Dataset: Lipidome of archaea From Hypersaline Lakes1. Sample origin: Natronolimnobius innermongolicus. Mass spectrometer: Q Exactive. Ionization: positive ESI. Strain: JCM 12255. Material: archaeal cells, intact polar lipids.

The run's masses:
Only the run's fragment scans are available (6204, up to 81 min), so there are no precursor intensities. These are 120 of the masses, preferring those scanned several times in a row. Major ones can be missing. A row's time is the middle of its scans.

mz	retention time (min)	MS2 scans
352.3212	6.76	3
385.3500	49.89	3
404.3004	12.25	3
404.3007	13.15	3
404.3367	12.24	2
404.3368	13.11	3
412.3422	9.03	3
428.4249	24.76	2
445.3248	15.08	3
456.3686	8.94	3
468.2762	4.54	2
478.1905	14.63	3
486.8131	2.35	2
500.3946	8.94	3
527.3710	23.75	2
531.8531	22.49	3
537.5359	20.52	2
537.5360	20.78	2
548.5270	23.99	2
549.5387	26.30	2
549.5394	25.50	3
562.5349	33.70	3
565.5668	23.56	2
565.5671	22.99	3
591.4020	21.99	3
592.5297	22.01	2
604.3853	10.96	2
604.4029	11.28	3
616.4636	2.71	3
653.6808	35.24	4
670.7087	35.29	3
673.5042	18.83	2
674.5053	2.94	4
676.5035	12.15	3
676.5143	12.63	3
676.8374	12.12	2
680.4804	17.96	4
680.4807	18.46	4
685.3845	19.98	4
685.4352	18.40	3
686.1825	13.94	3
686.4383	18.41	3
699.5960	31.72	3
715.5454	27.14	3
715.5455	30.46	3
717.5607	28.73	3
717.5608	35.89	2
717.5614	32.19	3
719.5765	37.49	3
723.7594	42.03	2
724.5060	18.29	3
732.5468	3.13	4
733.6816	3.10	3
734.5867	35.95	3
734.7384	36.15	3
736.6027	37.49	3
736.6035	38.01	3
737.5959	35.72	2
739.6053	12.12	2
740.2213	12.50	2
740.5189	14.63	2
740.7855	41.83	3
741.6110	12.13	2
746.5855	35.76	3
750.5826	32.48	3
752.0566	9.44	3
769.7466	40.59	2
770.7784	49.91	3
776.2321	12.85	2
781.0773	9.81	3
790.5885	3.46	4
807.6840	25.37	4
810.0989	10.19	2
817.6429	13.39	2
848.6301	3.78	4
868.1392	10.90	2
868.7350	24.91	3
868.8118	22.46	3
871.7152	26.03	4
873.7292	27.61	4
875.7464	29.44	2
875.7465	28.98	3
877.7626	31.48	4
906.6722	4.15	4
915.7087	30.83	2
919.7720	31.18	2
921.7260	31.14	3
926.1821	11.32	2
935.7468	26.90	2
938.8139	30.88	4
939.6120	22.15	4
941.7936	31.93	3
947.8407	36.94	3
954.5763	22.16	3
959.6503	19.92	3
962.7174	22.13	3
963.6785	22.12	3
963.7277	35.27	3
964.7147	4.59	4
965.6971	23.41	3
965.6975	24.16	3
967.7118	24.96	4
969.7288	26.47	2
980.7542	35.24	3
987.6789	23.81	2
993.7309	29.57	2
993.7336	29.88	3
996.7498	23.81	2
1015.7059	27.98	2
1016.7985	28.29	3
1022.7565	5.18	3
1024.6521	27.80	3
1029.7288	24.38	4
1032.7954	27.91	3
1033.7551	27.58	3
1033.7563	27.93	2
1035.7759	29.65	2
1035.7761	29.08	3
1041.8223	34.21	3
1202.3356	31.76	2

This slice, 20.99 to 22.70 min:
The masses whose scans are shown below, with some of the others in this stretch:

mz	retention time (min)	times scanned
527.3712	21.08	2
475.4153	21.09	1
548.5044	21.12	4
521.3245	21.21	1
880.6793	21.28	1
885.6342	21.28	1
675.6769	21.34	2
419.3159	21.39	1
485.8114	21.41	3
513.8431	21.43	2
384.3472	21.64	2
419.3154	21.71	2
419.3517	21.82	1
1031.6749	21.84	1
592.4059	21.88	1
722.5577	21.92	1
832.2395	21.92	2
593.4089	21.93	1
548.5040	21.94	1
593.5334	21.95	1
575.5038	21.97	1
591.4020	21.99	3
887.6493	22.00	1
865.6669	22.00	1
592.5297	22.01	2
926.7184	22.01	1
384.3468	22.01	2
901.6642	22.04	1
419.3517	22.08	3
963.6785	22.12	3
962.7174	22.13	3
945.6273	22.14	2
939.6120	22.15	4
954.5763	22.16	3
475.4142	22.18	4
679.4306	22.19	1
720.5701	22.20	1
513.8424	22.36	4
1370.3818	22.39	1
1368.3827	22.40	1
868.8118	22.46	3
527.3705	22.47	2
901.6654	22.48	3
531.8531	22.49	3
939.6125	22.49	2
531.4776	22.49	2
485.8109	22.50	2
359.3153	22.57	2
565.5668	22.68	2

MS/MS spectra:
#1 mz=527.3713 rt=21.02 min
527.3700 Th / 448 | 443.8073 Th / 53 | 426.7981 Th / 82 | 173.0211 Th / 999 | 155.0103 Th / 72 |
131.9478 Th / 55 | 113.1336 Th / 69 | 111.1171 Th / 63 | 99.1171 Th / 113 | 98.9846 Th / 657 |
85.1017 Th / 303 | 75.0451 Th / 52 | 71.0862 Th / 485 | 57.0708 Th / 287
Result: Ion C26H56O8P+, likely [M+H]+ of C26H55O8P; structure open. Estimated probability 0.98.
Annotated peaks: m/z 527.3700 C26H56O8P+ (precursor); m/z 173.0211 C3H10O6P+; m/z 155.0103 C3H8O5P+; m/z 113.1336 C8H17+; m/z 111.1171 C8H15+; m/z 99.1171 C7H15+; m/z 98.9846 H4O4P+; m/z 85.1017 C6H13+; m/z 75.0451 C3H7O2+; m/z 71.0862 C5H11+; m/z 57.0708 C4H9+

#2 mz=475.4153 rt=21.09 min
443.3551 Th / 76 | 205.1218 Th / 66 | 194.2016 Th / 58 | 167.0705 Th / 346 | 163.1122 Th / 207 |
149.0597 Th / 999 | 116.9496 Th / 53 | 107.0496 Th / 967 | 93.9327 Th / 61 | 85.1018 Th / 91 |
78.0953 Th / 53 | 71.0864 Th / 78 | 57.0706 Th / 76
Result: Likely octadecyl 3-(3-tert-butyl-4-hydroxyphenyl)propanoate, CCCCCCCCCCCCCCCCCCOC(=O)CCc1ccc(O)c(C(C)(C)C)c1 or a close isomer (C31H54O3, [M+H]+). Estimated probability 0.71. Class: Fatty Acyls.
Annotated peaks: m/z 167.0705 C9H11O3+; m/z 163.1122 C11H15O+; m/z 149.0597 C9H9O2+; m/z 107.0496 C7H7O+; m/z 85.1018 C6H13+; m/z 71.0864 C5H11+; m/z 57.0706 C4H9+

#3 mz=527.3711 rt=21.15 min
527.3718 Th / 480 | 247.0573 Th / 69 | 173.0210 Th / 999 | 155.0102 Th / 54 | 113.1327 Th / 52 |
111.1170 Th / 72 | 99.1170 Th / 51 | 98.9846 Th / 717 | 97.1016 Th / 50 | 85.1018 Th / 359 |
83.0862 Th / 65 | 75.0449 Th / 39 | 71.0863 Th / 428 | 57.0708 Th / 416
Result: Ion C26H56O8P+, likely [M+H]+ of C26H55O8P; structure open. Estimated probability 0.99.
Annotated peaks: m/z 527.3718 C26H56O8P+ (precursor); m/z 173.0210 C3H10O6P+; m/z 155.0102 C3H8O5P+; m/z 113.1327 C8H17+; m/z 111.1170 C8H15+; m/z 99.1170 C7H15+; m/z 98.9846 H4O4P+; m/z 97.1016 C7H13+; m/z 85.1018 C6H13+; m/z 83.0862 C6H11+; m/z 71.0863 C5H11+; m/z 57.0708 C4H9+

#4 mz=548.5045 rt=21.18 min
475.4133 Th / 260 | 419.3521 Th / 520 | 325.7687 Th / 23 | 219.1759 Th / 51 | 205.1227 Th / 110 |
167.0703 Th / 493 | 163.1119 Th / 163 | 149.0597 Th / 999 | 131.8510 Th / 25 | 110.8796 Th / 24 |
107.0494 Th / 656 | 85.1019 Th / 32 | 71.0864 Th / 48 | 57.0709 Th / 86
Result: Likely Irganox 1076, CCCCCCCCCCCCCCCCCCOC(=O)CCc1cc(C(C)(C)C)c(O)c(C(C)(C)C)c1 or a close isomer (C35H62O3, [M+NH4]+). Estimated probability 0.73. Class: Fatty Acyls.
Annotated peaks: m/z 219.1759 C15H23O+; m/z 205.1227 C13H17O2+; m/z 167.0703 C9H11O3+; m/z 163.1119 C11H15O+; m/z 149.0597 C9H9O2+; m/z 107.0494 C7H7O+; m/z 71.0864 C5H11+; m/z 57.0709 C4H9+

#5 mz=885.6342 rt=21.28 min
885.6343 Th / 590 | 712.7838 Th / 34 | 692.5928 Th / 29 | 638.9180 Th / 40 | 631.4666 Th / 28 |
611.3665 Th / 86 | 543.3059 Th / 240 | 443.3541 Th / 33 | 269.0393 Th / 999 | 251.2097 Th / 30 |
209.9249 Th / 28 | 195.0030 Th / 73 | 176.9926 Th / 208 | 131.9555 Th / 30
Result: Best ion formula, uncertain: C51H91NaO8P+. This ion alone may not settle the call.

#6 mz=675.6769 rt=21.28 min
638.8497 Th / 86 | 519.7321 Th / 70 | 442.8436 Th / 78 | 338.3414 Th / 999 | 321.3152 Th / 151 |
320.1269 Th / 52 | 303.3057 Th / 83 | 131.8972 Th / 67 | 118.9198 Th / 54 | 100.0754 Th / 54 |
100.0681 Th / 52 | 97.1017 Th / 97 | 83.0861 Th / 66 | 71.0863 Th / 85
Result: Possibly a dimer of the ion at 338.3414. By mass alone: 97.1017 C7H13+, 83.0861 C6H11+, 71.0863 C5H11+.

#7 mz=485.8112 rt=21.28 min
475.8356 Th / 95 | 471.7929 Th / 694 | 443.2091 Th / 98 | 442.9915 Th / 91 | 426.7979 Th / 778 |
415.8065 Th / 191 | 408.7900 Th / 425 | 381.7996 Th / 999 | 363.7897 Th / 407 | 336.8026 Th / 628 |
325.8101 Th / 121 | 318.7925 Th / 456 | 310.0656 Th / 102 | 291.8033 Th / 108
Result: Likely inorganic or metal-containing ion. Estimated probability 0.80.

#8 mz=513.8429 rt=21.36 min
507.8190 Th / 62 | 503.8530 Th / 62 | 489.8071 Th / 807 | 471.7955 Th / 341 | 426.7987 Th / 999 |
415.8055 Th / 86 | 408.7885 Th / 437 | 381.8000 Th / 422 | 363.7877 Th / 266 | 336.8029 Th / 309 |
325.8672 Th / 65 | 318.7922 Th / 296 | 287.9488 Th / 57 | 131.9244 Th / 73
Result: Likely inorganic or metal-containing ion. Estimated probability 0.80.

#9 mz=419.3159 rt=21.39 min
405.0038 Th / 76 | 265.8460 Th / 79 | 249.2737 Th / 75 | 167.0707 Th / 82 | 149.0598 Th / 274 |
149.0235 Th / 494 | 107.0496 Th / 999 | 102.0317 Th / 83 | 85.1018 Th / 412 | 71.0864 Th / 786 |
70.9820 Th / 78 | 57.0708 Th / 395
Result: Ion C26H43O4+, likely [M+H]+ of C26H42O4; structure open. Estimated probability 0.96.
Annotated peaks: m/z 167.0707 C9H11O3+; m/z 149.0598 C9H9O2+; m/z 149.0235 C8H5O3+; m/z 107.0496 C7H7O+; m/z 85.1018 C6H13+; m/z 71.0864 C5H11+; m/z 57.0708 C4H9+

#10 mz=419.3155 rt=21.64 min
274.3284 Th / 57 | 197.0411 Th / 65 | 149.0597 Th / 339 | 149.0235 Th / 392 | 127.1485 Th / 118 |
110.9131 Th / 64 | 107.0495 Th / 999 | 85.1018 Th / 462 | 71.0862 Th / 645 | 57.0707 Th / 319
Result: Ion C26H43O4+, likely [M+H]+ of C26H42O4; structure open. Estimated probability 0.97.
Annotated peaks: m/z 149.0597 C9H9O2+; m/z 149.0235 C8H5O3+; m/z 127.1485 C9H19+; m/z 107.0495 C7H7O+; m/z 85.1018 C6H13+; m/z 71.0862 C5H11+; m/z 57.0707 C4H9+

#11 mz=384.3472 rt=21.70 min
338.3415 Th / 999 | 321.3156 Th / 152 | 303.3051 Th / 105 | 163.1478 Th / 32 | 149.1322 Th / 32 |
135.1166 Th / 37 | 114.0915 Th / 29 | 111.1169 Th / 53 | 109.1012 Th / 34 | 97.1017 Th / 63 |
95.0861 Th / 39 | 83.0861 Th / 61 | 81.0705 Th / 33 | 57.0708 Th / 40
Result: Composition C23H46NO3+; not identified further.

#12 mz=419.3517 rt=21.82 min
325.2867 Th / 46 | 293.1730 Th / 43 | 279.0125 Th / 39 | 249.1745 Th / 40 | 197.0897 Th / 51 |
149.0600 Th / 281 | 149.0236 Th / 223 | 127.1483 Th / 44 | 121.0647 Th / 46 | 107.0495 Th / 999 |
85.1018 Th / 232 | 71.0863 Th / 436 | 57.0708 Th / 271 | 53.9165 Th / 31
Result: Ion C27H47O3+, likely [M+H]+ of C27H46O3; structure open. Estimated probability 0.98.
Possible structures for C27H46O3 [M+H]+ (probability): octadecyl 3-(4-hydroxyphenyl)propanoate, CCCCCCCCCCCCCCCCCCOC(=O)CCc1ccc(O)cc1, p=0.29; other, p=0.71
Annotated peaks: m/z 149.0600 C9H9O2+; m/z 127.1483 C9H19+; m/z 121.0647 C8H9O+; m/z 107.0495 C7H7O+; m/z 85.1018 C6H13+; m/z 71.0863 C5H11+; m/z 57.0708 C4H9+

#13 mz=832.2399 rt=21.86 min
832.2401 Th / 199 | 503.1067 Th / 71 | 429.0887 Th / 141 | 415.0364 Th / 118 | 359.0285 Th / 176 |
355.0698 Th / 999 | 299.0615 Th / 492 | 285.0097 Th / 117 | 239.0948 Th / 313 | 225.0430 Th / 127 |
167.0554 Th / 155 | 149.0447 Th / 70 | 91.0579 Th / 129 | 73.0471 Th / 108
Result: Likely siloxane background ion. Estimated probability 0.95.

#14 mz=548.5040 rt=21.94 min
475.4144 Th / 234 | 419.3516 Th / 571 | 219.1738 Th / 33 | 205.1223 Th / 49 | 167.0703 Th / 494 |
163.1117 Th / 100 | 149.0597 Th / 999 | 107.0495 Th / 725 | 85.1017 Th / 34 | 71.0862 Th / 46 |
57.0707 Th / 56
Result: Likely Irganox 1076, CCCCCCCCCCCCCCCCCCOC(=O)CCc1cc(C(C)(C)C)c(O)c(C(C)(C)C)c1 or a close isomer (C35H62O3, [M+NH4]+). Estimated probability 0.73. Class: Fatty Acyls.
Annotated peaks: m/z 167.0703 C9H11O3+; m/z 163.1117 C11H15O+; m/z 149.0597 C9H9O2+; m/z 107.0495 C7H7O+; m/z 71.0862 C5H11+; m/z 57.0707 C4H9+

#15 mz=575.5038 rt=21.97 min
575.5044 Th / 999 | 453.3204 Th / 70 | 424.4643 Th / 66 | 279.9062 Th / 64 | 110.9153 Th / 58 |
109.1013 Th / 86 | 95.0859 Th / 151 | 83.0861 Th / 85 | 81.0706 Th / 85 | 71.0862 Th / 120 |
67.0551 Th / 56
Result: Best ion formula, uncertain: C37H67O4+. Estimated probability 0.87.
Annotated peaks: m/z 575.5044 C37H67O4+ (precursor); m/z 109.1013 C8H13+; m/z 95.0859 C7H11+; m/z 83.0861 C6H11+; m/z 81.0706 C6H9+; m/z 71.0862 C5H11+; m/z 67.0551 C5H7+

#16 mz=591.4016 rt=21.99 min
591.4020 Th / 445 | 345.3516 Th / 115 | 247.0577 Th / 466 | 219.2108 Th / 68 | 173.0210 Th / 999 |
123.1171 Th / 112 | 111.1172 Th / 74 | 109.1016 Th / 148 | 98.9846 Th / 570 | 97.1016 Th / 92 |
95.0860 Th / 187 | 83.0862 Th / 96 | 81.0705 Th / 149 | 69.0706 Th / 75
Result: Best ion formula, uncertain: C31H60O8P+. Estimated probability 0.56.
Annotated peaks: m/z 591.4020 C31H60O8P+ (precursor); m/z 219.2108 C16H27+; m/z 173.0210 C3H10O6P+; m/z 123.1171 C9H15+; m/z 111.1172 C8H15+; m/z 109.1016 C8H13+; m/z 98.9846 H4O4P+; m/z 97.1016 C7H13+; m/z 95.0860 C7H11+; m/z 83.0862 C6H11+; m/z 81.0705 C6H9+; m/z 69.0706 C5H9+

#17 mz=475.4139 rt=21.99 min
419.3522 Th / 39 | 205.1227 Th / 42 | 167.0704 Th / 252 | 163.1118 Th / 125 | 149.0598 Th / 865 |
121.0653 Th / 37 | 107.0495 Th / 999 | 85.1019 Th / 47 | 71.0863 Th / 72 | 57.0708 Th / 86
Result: Likely octadecyl 3-(3-tert-butyl-4-hydroxyphenyl)propanoate, CCCCCCCCCCCCCCCCCCOC(=O)CCc1ccc(O)c(C(C)(C)C)c1 or a close isomer (C31H54O3, [M+H]+). Estimated probability 0.71. Class: Fatty Acyls.
Annotated peaks: m/z 205.1227 C13H17O2+; m/z 167.0704 C9H11O3+; m/z 163.1118 C11H15O+; m/z 149.0598 C9H9O2+; m/z 107.0495 C7H7O+; m/z 85.1019 C6H13+; m/z 71.0863 C5H11+; m/z 57.0708 C4H9+

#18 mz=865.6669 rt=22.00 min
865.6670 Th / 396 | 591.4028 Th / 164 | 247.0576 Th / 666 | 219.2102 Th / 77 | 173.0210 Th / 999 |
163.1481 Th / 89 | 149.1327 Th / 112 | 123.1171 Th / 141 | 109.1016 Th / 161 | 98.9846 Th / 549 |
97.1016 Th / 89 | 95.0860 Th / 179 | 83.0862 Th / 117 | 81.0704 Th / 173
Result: By mass alone: 149.1327 C11H17+, 123.1171 C9H15+, 109.1016 C8H13+, 97.1016 C7H13+, 95.0860 C7H11+, 83.0862 C6H11+, 81.0704 C6H9+.

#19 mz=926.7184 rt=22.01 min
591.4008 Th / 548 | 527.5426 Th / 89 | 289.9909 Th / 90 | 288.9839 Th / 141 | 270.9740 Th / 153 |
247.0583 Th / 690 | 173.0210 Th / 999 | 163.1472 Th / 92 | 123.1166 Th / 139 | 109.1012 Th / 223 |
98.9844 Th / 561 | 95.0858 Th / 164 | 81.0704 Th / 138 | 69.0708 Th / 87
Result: By mass alone: 109.1012 C8H13+, 95.0858 C7H11+, 81.0704 C6H9+.

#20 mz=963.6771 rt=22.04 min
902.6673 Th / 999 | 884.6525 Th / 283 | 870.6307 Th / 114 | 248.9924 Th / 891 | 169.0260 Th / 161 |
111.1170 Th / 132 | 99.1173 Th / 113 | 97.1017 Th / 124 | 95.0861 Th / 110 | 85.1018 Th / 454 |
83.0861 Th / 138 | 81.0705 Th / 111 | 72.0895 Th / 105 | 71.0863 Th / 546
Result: By mass alone: 111.1170 C8H15+, 99.1173 C7H15+, 97.1017 C7H13+, 95.0861 C7H11+, 85.1018 C6H13+, 83.0861 C6H11+, 81.0705 C6H9+, 71.0863 C5H11+.

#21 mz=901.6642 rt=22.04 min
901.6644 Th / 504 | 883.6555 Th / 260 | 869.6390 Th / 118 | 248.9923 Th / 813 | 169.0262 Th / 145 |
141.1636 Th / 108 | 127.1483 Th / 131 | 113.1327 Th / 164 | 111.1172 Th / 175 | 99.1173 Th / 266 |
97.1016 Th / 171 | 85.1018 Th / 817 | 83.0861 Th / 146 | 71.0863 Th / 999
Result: Losses from the precursor: H2O to 883.6555. By mass alone: 127.1483 C9H19+, 113.1327 C8H17+, 111.1172 C8H15+, 99.1173 C7H15+, 97.1016 C7H13+, 85.1018 C6H13+, 83.0861 C6H11+, 71.0863 C5H11+.

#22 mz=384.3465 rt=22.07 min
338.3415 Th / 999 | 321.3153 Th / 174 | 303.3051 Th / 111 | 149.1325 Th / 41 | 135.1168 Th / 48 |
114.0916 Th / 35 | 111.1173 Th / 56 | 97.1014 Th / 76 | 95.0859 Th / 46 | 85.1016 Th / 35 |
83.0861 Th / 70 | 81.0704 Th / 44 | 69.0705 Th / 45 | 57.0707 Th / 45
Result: Composition C23H46NO3+; not identified further.

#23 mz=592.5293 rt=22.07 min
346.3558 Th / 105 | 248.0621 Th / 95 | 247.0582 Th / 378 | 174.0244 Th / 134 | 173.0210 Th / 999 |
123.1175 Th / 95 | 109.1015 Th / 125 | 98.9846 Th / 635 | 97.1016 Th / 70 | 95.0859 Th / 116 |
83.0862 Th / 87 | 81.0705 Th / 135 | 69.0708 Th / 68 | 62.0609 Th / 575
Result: Best ion formula, uncertain: C37H70NO4+. Some main peaks are unassigned, so the spectrum may be mixed.

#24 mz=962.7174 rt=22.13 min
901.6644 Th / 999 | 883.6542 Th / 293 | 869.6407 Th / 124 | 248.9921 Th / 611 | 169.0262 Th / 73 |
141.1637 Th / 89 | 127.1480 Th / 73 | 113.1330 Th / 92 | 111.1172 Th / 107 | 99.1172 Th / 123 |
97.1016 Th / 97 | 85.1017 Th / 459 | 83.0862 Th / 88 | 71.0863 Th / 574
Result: By mass alone: 113.1330 C8H17+, 111.1172 C8H15+, 99.1172 C7H15+, 97.1016 C7H13+, 85.1017 C6H13+, 83.0862 C6H11+, 71.0863 C5H11+.

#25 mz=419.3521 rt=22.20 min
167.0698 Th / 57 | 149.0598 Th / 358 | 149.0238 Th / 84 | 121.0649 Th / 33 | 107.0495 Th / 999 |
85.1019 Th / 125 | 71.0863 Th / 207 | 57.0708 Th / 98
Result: Ion C27H47O3+, likely [M+H]+ of C27H46O3; structure open. Estimated probability 0.99. Class: Fatty Acyls.
Possible structures for C27H46O3 [M+H]+ (probability): octadecyl 3-(4-hydroxyphenyl)propanoate, CCCCCCCCCCCCCCCCCCOC(=O)CCc1ccc(O)cc1, p=0.29; other, p=0.71
Annotated peaks: m/z 149.0598 C9H9O2+; m/z 107.0495 C7H7O+; m/z 85.1019 C6H13+; m/z 71.0863 C5H11+; m/z 57.0708 C4H9+

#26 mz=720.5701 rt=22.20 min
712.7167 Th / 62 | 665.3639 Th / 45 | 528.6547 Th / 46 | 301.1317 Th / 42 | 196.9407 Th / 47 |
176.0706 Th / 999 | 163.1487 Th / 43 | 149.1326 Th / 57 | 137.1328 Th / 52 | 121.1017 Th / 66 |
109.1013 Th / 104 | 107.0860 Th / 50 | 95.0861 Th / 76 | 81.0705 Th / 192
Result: By mass alone: 137.1328 C10H17+, 121.1017 C9H13+, 109.1013 C8H13+, 107.0860 C8H11+, 95.0861 C7H11+, 81.0705 C6H9+.

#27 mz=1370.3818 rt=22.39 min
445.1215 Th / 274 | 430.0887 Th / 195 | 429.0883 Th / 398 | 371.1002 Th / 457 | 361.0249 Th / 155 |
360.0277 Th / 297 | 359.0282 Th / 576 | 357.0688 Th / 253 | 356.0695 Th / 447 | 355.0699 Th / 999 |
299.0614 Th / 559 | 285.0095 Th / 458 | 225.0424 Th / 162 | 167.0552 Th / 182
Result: Likely siloxane background ion. Estimated probability 0.95.

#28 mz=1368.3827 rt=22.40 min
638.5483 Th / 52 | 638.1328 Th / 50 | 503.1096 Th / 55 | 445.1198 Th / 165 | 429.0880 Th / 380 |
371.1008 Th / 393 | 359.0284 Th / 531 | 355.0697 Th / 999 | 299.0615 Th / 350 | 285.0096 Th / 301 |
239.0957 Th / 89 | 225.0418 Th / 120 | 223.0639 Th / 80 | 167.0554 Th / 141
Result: Likely siloxane background ion. Estimated probability 0.95.

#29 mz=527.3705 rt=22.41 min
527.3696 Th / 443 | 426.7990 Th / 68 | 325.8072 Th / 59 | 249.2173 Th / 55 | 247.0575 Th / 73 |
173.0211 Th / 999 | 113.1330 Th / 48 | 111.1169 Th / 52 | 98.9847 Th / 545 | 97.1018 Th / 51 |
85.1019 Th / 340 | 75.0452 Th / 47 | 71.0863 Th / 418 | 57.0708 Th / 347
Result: Ion C26H56O8P+, likely [M+H]+ of C26H55O8P; structure open. Estimated probability 0.98.
Annotated peaks: m/z 527.3696 C26H56O8P+ (precursor); m/z 173.0211 C3H10O6P+; m/z 113.1330 C8H17+; m/z 111.1169 C8H15+; m/z 98.9847 H4O4P+; m/z 97.1018 C7H13+; m/z 85.1019 C6H13+; m/z 75.0452 C3H7O2+; m/z 71.0863 C5H11+; m/z 57.0708 C4H9+

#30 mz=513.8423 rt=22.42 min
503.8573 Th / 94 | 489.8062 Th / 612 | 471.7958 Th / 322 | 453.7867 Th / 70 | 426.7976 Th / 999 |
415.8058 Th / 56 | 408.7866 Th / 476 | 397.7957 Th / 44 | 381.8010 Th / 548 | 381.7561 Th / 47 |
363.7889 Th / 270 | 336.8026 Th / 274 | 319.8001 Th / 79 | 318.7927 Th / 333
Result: Likely inorganic or metal-containing ion. Estimated probability 0.80.

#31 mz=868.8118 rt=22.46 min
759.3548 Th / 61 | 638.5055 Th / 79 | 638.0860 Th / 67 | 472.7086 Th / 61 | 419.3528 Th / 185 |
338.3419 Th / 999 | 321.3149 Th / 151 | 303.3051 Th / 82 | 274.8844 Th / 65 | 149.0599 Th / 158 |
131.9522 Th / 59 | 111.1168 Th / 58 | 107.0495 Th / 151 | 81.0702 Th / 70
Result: By mass alone: 107.0495 C7H7O+, 81.0702 C6H9+.

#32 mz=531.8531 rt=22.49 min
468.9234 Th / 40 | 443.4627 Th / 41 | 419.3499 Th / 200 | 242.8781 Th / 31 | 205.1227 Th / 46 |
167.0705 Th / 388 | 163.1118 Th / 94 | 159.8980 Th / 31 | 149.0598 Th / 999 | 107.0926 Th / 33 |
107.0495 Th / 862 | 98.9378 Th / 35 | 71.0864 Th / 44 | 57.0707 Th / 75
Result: By mass alone: 107.0495 C7H7O+, 57.0707 C4H9+.

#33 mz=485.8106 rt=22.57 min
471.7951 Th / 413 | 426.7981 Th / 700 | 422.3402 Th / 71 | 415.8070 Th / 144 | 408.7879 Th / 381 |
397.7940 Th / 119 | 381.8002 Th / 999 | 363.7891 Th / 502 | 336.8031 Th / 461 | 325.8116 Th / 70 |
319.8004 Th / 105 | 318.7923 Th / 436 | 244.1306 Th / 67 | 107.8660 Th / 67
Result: Likely inorganic or metal-containing ion. Estimated probability 0.80.

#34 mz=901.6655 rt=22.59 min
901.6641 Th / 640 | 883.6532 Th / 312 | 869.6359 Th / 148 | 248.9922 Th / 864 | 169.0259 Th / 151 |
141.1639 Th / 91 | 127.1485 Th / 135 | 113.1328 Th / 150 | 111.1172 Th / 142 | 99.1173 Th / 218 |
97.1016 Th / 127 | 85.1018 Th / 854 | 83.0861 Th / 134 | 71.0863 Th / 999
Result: By mass alone: 141.1639 C10H21+, 127.1485 C9H19+, 113.1328 C8H17+, 111.1172 C8H15+, 99.1173 C7H15+, 97.1016 C7H13+, 85.1018 C6H13+, 83.0861 C6H11+, 71.0863 C5H11+.

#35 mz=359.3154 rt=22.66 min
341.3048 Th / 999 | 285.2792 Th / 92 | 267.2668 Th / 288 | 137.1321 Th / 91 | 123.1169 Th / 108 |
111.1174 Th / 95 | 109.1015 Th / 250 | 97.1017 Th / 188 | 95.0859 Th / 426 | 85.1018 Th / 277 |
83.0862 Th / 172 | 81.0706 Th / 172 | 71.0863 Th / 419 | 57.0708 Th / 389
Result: Probably MG 18:0, C21H42O4, as [M+H]+. Estimated probability 0.75.
Annotated peaks: m/z 123.1169 C9H15+; m/z 111.1174 C8H15+; m/z 109.1015 C8H13+; m/z 97.1017 C7H13+; m/z 95.0859 C7H11+; m/z 85.1018 C6H13+; m/z 83.0862 C6H11+; m/z 81.0706 C6H9+; m/z 71.0863 C5H11+; m/z 57.0708 C4H9+

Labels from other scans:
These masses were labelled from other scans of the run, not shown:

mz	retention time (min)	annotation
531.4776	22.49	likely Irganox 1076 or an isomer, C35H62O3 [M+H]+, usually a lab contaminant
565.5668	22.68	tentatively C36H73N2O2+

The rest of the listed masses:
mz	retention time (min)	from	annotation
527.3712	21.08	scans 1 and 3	probably C26H55O8P [M+H]+
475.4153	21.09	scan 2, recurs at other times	likely octadecyl 3-(3-tert-butyl-4-hydroxyphenyl)propanoate or an isomer, C31H54O3 [M+H]+, usually a lab contaminant (perhaps background, or a peak's tail)
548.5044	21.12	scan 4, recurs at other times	likely Irganox 1076 or an isomer, C35H62O3 [M+NH4]+, usually a lab contaminant (perhaps background, or a peak's tail)
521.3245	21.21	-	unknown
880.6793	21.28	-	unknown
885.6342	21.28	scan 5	tentatively C51H91NaO8P+
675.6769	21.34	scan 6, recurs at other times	unknown (perhaps background, or a peak's tail)
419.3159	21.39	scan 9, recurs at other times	probably C26H42O4 [M+H]+ (perhaps background, or a peak's tail)
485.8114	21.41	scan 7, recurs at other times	probably an inorganic or metal-containing ion (perhaps background, or a peak's tail)
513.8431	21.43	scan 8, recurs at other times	probably an inorganic or metal-containing ion (perhaps background, or a peak's tail)
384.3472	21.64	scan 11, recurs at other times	probably C23H46NO3+ (perhaps background, or a peak's tail)
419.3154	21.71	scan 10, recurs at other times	probably C26H42O4 [M+H]+ (perhaps background, or a peak's tail)
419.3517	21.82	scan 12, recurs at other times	probably C27H46O3 [M+H]+ (perhaps background, or a peak's tail)
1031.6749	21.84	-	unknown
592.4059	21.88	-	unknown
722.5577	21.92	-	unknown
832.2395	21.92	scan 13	probably a siloxane background ion
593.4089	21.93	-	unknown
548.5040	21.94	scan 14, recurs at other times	likely Irganox 1076 or an isomer, C35H62O3 [M+NH4]+, usually a lab contaminant (perhaps background, or a peak's tail)
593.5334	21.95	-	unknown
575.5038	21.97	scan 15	tentatively C37H67O4+
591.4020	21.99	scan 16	tentatively C31H60O8P+
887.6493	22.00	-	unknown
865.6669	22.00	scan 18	unknown
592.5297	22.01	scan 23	tentatively C37H70NO4+ (the spectrum may be mixed)
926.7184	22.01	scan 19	unknown
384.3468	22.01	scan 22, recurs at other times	probably C23H46NO3+ (perhaps background, or a peak's tail)
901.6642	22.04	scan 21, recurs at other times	unknown (perhaps background, or a peak's tail)
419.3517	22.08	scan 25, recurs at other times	probably C27H46O3 [M+H]+ (perhaps background, or a peak's tail)
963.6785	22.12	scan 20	unknown
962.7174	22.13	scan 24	unknown
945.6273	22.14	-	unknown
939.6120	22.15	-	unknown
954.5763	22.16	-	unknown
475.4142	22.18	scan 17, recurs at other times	likely octadecyl 3-(3-tert-butyl-4-hydroxyphenyl)propanoate or an isomer, C31H54O3 [M+H]+, usually a lab contaminant (perhaps background, or a peak's tail)
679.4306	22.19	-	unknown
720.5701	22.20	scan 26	unknown
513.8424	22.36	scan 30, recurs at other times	probably an inorganic or metal-containing ion (perhaps background, or a peak's tail)
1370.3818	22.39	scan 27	probably a siloxane background ion
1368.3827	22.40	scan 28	probably a siloxane background ion
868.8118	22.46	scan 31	unknown
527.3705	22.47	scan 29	probably C26H55O8P [M+H]+
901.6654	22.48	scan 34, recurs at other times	unknown (perhaps background, or a peak's tail)
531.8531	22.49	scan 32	unknown
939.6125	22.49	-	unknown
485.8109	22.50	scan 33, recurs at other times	probably an inorganic or metal-containing ion (perhaps background, or a peak's tail)
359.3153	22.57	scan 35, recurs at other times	likely MG 18:0, C21H42O4 [M+H]+ (perhaps background, or a peak's tail)